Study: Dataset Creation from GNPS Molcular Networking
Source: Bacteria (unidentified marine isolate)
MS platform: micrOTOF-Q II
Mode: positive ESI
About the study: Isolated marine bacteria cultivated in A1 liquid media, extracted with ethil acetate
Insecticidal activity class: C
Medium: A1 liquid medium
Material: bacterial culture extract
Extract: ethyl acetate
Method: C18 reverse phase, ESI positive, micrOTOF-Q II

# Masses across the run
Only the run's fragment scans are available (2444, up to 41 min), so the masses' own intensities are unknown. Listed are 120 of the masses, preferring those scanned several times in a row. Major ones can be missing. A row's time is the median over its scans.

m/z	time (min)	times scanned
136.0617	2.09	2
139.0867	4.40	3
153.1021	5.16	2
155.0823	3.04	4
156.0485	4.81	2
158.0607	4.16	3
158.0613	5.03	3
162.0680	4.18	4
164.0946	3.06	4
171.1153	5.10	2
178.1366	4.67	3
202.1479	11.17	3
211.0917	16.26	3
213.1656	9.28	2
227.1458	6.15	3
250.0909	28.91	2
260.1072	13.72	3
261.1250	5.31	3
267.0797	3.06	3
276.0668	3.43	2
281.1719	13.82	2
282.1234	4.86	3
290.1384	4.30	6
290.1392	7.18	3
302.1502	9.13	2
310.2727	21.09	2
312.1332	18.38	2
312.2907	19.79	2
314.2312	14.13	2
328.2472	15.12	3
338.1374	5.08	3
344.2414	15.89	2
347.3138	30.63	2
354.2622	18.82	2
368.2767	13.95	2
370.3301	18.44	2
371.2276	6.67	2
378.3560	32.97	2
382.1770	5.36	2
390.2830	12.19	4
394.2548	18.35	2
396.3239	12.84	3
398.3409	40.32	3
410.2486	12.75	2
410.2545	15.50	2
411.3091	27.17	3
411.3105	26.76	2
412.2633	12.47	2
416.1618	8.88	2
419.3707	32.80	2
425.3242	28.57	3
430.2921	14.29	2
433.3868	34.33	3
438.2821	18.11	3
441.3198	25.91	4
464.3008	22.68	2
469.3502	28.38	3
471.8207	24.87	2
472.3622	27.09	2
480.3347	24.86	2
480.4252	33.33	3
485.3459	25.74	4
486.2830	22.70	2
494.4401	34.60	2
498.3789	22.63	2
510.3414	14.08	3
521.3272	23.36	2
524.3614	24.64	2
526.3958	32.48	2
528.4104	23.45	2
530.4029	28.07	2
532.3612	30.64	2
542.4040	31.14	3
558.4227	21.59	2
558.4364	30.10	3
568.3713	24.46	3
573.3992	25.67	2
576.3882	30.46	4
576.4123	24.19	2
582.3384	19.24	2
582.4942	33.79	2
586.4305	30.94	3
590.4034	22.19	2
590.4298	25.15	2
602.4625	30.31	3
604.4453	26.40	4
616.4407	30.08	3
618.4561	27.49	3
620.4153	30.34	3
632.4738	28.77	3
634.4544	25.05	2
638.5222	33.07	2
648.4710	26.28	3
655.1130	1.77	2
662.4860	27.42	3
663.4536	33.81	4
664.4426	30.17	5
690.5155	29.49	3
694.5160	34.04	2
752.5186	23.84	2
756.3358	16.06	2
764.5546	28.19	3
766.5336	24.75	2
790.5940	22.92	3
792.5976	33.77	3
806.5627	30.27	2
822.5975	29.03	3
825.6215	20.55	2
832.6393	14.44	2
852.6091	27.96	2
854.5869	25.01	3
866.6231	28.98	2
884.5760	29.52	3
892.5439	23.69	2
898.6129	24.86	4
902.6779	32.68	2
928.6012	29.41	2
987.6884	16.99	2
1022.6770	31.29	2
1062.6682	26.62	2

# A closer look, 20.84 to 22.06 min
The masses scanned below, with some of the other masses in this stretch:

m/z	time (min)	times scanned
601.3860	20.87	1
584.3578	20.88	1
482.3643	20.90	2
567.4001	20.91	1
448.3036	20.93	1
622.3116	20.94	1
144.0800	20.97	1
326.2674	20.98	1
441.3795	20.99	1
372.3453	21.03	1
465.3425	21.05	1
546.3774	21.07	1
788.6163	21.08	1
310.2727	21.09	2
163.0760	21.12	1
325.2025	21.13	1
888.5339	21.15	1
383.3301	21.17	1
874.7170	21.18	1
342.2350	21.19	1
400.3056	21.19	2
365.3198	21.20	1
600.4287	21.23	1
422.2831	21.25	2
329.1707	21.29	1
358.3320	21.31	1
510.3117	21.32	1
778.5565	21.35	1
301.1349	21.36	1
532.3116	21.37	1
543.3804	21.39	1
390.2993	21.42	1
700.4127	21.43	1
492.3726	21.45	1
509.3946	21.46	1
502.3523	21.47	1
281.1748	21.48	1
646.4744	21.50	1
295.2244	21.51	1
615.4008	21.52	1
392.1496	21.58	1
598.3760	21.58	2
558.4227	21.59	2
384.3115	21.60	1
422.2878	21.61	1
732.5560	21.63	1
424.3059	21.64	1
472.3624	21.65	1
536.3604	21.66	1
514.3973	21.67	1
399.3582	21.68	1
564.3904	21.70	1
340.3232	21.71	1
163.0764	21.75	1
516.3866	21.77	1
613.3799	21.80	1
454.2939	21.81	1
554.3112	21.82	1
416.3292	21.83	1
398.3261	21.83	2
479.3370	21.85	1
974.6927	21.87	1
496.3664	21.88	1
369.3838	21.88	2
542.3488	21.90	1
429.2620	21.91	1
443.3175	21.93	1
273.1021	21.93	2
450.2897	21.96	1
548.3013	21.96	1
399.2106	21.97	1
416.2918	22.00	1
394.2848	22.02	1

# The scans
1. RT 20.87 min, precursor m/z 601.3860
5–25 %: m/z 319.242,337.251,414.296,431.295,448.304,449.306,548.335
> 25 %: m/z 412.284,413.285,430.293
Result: C34H53N2O7+; most likely C34H49NO7 as [M+NH4]+. No structure assigned.
Candidates for C34H49NO7 [M+NH4]+, with the chance of each:
- CC(CCC(=O)NCC(=O)O)C1CCC2C3C(O)CC4CC(OC(=O)Cc5ccccc5)CCC4(C)C3CC(O)C12C (in silico) (9%)
- CC(CCC(=O)NCC(=O)O)C1CCC2C3C(O)CC4CC(O)CCC4(C)C3CC(OC(=O)Cc3ccccc3)C12C (in silico) (5%)
- none of these (86%)

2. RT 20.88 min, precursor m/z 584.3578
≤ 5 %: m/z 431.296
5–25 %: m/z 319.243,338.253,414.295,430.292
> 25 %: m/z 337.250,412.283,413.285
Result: Appears at about the same time as scan 1, and together they fit one molecule, C34H49NO7, as [M+NH4]+ there and [M+H]+ here. So this ion is probably C34H50NO7+.

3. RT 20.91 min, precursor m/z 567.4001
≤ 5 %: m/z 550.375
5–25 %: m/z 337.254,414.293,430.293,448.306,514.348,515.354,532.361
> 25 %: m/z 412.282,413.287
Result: Formula candidates: C31H55N2O7+ 0.56.

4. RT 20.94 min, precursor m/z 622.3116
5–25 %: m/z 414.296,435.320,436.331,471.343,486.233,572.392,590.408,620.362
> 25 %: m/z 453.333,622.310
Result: Elutes with scan 1, and together they fit one molecule, C34H49NO7, as [M+NH4]+ there and [M+K]+ here. So this ion is probably C34H49KNO7+.

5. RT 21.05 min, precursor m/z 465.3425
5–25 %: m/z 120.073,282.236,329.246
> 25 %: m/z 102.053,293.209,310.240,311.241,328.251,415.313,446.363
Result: Small ions: 102.053 C4H8NO2+.

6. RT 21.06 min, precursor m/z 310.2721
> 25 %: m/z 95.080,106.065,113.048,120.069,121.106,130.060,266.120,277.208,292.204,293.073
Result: Ion formula probably C19H36NO2+. This scan alone may not settle the call. Much of the strong signal is not assigned to this ion.

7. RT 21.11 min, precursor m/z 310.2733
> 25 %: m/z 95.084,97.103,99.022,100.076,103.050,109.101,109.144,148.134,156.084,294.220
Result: Ion formula probably C19H36NO2+. Much of the strong signal is not assigned to this ion.

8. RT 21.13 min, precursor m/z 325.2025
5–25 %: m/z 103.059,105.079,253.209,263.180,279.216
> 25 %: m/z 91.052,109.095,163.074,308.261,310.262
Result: Unknown.

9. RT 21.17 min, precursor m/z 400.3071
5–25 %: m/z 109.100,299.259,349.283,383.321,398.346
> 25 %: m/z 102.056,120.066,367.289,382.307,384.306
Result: Ion formula probably C22H42NO5+. Much of the strong signal is not assigned to this ion.

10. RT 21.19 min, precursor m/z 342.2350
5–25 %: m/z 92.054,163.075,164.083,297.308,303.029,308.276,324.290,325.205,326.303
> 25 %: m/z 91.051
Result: Formula candidates: C17H32N3O4+ 0.18.

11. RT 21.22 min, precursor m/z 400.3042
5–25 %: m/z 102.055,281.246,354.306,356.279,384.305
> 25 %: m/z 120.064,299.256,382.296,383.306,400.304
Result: C22H42NO5+; most likely C22H41NO5 as [M+H]+. No structure assigned.
Candidates for C22H41NO5 [M+H]+, with the chance of each:
- CCCCCCCCCC(=O)CCCCCCCC(=O)NC(C(=O)O)C(C)O (in silico) (11%)
- CCCCCCCCCCC(=O)CCCCCCC(=O)NC(C(=O)O)C(C)O (in silico) (4%)
- none of these (85%)

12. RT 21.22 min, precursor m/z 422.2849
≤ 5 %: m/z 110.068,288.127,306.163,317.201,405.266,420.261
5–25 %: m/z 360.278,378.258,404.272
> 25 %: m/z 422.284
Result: Losses from the precursor: H2O to 404.272. Ion formula probably C22H41NNaO5+. Another ion of the same compound would help confirm this.

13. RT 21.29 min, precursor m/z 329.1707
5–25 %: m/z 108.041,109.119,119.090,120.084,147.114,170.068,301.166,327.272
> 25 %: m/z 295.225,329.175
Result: Not annotated.

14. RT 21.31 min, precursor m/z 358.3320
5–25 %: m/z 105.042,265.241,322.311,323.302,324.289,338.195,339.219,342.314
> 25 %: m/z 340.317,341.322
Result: Losses from the precursor: H2O to 340.317, 2 H2O to 322.311. Ion formula probably C21H44NO3+.

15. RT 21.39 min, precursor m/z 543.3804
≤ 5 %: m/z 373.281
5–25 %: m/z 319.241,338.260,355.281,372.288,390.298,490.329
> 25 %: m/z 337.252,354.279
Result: Formula candidates: C32H51N2O5+ 0.11.

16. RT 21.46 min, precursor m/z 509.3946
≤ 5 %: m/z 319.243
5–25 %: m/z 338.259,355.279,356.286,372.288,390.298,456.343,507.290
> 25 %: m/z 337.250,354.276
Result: Formula candidates: C29H53N2O5+ 0.24.

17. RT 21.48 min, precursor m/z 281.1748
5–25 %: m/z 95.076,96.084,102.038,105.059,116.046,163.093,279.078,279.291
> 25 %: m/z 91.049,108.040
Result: No annotation.

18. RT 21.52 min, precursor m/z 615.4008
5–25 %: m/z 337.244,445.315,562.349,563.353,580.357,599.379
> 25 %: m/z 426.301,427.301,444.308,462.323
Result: Formula candidates: C35H55N2O7+ 0.26.

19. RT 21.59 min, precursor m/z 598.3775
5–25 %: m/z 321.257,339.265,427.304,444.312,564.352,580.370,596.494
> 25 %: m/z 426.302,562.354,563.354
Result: Losses from the precursor: 2 H2O to 562.354.

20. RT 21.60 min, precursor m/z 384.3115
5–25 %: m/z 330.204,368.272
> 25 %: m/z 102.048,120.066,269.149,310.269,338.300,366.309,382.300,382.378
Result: Ion formula probably C22H42NO4+. This scan alone may not settle the call. Much of the strong signal is not assigned to this ion.

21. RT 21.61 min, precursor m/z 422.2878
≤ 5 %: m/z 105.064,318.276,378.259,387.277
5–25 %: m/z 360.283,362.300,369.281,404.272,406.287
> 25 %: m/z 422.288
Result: Losses from the precursor: H2O to 404.272. Small ions: 105.064 C3H9N2O2+.

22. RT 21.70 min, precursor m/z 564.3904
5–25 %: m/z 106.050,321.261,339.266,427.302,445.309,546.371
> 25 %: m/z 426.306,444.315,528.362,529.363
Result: Losses from the precursor: 2 H2O to 528.362. Ion formula probably C32H54NO7+.

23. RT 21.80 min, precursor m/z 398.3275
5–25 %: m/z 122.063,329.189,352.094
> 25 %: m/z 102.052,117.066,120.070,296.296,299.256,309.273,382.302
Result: Ion formula probably C23H44NO4+. Much of the strong signal is not assigned to this ion.

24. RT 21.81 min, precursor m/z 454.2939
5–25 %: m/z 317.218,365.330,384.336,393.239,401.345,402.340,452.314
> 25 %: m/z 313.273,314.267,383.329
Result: Fragments are those of a lysophosphatidylethanolamine. Mass fits LPE 16:0, C21H44NO7P, as [M+H]+.

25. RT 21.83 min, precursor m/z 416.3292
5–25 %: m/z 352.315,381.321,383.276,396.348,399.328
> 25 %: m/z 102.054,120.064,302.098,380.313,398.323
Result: Losses from the precursor: CH2O2 + H2O to 352.315. Small ions: 120.064 C4H10NO3+, 102.054 C4H8NO2+.

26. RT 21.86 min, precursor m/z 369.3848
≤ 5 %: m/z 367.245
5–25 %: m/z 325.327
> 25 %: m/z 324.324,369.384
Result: Losses from the precursor: C2H7N to 324.324. Ion formula probably C23H49N2O+. This scan alone may not settle the call.
Candidates for C23H48N2O [M+H]+, with the chance of each:
- Stearamidopropyl dimethylamine, CCCCCCCCCCCCCCCCCC(=O)NCCCN(C)C (40%)
- N-[3-(dimethylamino)propyl]-16-methylheptadecanamide, CC(C)CCCCCCCCCCCCCCC(=O)NCCCN(C)C (9%)
- N-[1-(dimethylamino)propan-2-yl]octadecanamide, CCCCCCCCCCCCCCCCCC(=O)NC(C)CN(C)C (3%)
- none of these (48%)

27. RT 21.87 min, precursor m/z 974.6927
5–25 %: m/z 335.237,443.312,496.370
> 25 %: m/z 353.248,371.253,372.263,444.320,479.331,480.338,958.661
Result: C56H96NO12+; most likely C28H46O6 as [2M+NH4]+. No structure assigned. Another ion of the same compound would help confirm this.

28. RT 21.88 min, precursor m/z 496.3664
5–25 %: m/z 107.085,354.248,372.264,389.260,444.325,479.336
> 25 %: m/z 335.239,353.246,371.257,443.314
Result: Elutes with scan 27, and the two masses fit one molecule, C28H46O6, as [2M+NH4]+ there and [M+NH4]+ here. That would make the ion C28H50NO6+.

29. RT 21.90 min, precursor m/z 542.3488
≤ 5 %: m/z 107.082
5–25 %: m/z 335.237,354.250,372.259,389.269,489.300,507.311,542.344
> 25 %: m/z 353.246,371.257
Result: C32H48NO6+; most likely C32H44O6 as [M+NH4]+. No structure assigned. Likely class: Steroids and steroid derivatives.

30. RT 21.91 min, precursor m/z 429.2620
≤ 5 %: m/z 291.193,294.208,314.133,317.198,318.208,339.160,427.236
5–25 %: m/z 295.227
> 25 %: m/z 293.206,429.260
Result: Ion formula probably C24H38NaO5+.

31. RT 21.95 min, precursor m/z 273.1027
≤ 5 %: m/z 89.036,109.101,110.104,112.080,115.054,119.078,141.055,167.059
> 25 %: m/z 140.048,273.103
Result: C18H13N2O+; most likely C18H12N2O as [M+H]+. No structure assigned. This scan alone may not settle the call.
Candidates for C18H12N2O [M+H]+, with the chance of each:
- phenyl(9H-pyrido[3,4-b]indol-1-yl)methanone, O=C(c1ccccc1)c1nccc2c1[nH]c1ccccc12 (10%)
- none of these (90%)

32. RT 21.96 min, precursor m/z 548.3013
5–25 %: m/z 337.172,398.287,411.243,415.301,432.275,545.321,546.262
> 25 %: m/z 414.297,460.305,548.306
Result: Formula candidates: C26H47NO9P+ 0.15.

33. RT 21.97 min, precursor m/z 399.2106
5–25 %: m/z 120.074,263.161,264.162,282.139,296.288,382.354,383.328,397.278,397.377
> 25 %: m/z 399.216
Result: Unknown.

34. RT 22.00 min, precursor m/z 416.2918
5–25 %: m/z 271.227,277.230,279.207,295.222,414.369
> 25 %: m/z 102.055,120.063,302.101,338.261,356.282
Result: Small ions: 120.063 C4H10NO3+, 102.055 C4H8NO2+. Formula candidates: C24H38N3O3+ 0.10.

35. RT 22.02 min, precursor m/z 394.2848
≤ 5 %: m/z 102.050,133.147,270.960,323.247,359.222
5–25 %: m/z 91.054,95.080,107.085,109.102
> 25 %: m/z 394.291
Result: Small ions: 109.102 C8H13+.

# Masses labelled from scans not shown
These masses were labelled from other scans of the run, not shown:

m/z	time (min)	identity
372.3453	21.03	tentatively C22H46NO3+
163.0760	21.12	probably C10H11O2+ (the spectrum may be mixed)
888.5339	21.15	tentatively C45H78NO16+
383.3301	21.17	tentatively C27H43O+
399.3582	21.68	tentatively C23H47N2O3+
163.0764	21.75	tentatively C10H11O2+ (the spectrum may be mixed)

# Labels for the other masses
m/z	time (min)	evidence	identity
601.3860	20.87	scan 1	probably C34H49NO7 [M+NH4]+
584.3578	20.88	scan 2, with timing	probably [M+H]+ of the molecule that gives 601.3860 (C34H49NO7)
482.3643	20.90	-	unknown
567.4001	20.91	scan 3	unknown
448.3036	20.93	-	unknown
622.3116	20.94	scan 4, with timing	probably [M+K]+ of the molecule that gives 601.3860 (C34H49NO7)
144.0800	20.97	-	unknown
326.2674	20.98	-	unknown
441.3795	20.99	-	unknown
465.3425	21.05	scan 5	unknown
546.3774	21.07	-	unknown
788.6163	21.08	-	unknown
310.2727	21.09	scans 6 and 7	tentatively C19H36NO2+ (the spectrum may be mixed)
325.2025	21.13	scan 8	unknown
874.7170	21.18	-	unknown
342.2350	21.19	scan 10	unknown
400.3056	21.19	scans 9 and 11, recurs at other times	probably C22H41NO5 [M+H]+ (perhaps background, or a peak's tail)
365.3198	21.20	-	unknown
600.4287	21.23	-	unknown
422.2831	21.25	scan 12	tentatively C22H41NNaO5+
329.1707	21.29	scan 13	unknown
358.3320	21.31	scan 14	tentatively C21H44NO3+
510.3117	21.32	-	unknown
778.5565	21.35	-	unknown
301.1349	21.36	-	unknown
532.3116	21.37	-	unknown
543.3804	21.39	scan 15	unknown
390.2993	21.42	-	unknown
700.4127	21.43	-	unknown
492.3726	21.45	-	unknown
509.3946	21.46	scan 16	unknown
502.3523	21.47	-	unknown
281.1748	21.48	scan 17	unknown
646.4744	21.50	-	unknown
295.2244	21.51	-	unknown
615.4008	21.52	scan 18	unknown
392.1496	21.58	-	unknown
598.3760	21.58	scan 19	unknown
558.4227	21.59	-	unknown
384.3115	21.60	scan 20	tentatively C22H42NO4+ (the spectrum may be mixed)
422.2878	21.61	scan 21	unknown
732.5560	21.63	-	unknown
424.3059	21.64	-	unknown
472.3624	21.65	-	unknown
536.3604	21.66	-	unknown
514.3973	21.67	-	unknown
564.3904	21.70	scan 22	tentatively C32H54NO7+
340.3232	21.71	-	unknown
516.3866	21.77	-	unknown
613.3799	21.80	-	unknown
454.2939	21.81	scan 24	LPE 16:0, C21H44NO7P [M+H]+
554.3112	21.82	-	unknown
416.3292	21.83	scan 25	unknown
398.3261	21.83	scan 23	tentatively C23H44NO4+ (the spectrum may be mixed)
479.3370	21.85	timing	probably [M+H]+ of the molecule that gives 496.3664 (C28H46O6)
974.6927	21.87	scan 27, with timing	probably [2M+NH4]+ of the molecule that gives 496.3664 (C28H46O6)
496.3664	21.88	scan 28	probably C28H46O6 [M+NH4]+ (the spectrum may be mixed)
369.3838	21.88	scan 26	tentatively C23H49N2O+
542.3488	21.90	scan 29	probably C32H44O6 [M+NH4]+
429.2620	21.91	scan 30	tentatively C24H38NaO5+
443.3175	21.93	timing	probably [M+H-2H2O]+ of the molecule that gives 496.3664 (C28H46O6)
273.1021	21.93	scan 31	probably C18H12N2O [M+H]+
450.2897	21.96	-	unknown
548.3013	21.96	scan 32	unknown
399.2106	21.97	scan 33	unknown
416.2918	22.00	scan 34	unknown
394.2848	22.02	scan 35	unknown

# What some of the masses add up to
- At 20.87 min, 3 masses probably come from one molecule, C34H49NO7: 601.3860 [M+NH4]+, 584.3578 [M+H]+ and 622.3116 [M+K]+.
- At 21.88 min, 4 masses probably come from one molecule, C28H46O6: 496.3664 [M+NH4]+, 479.3370 [M+H]+, 443.3175 [M+H-2H2O]+ and 974.6927 [2M+NH4]+.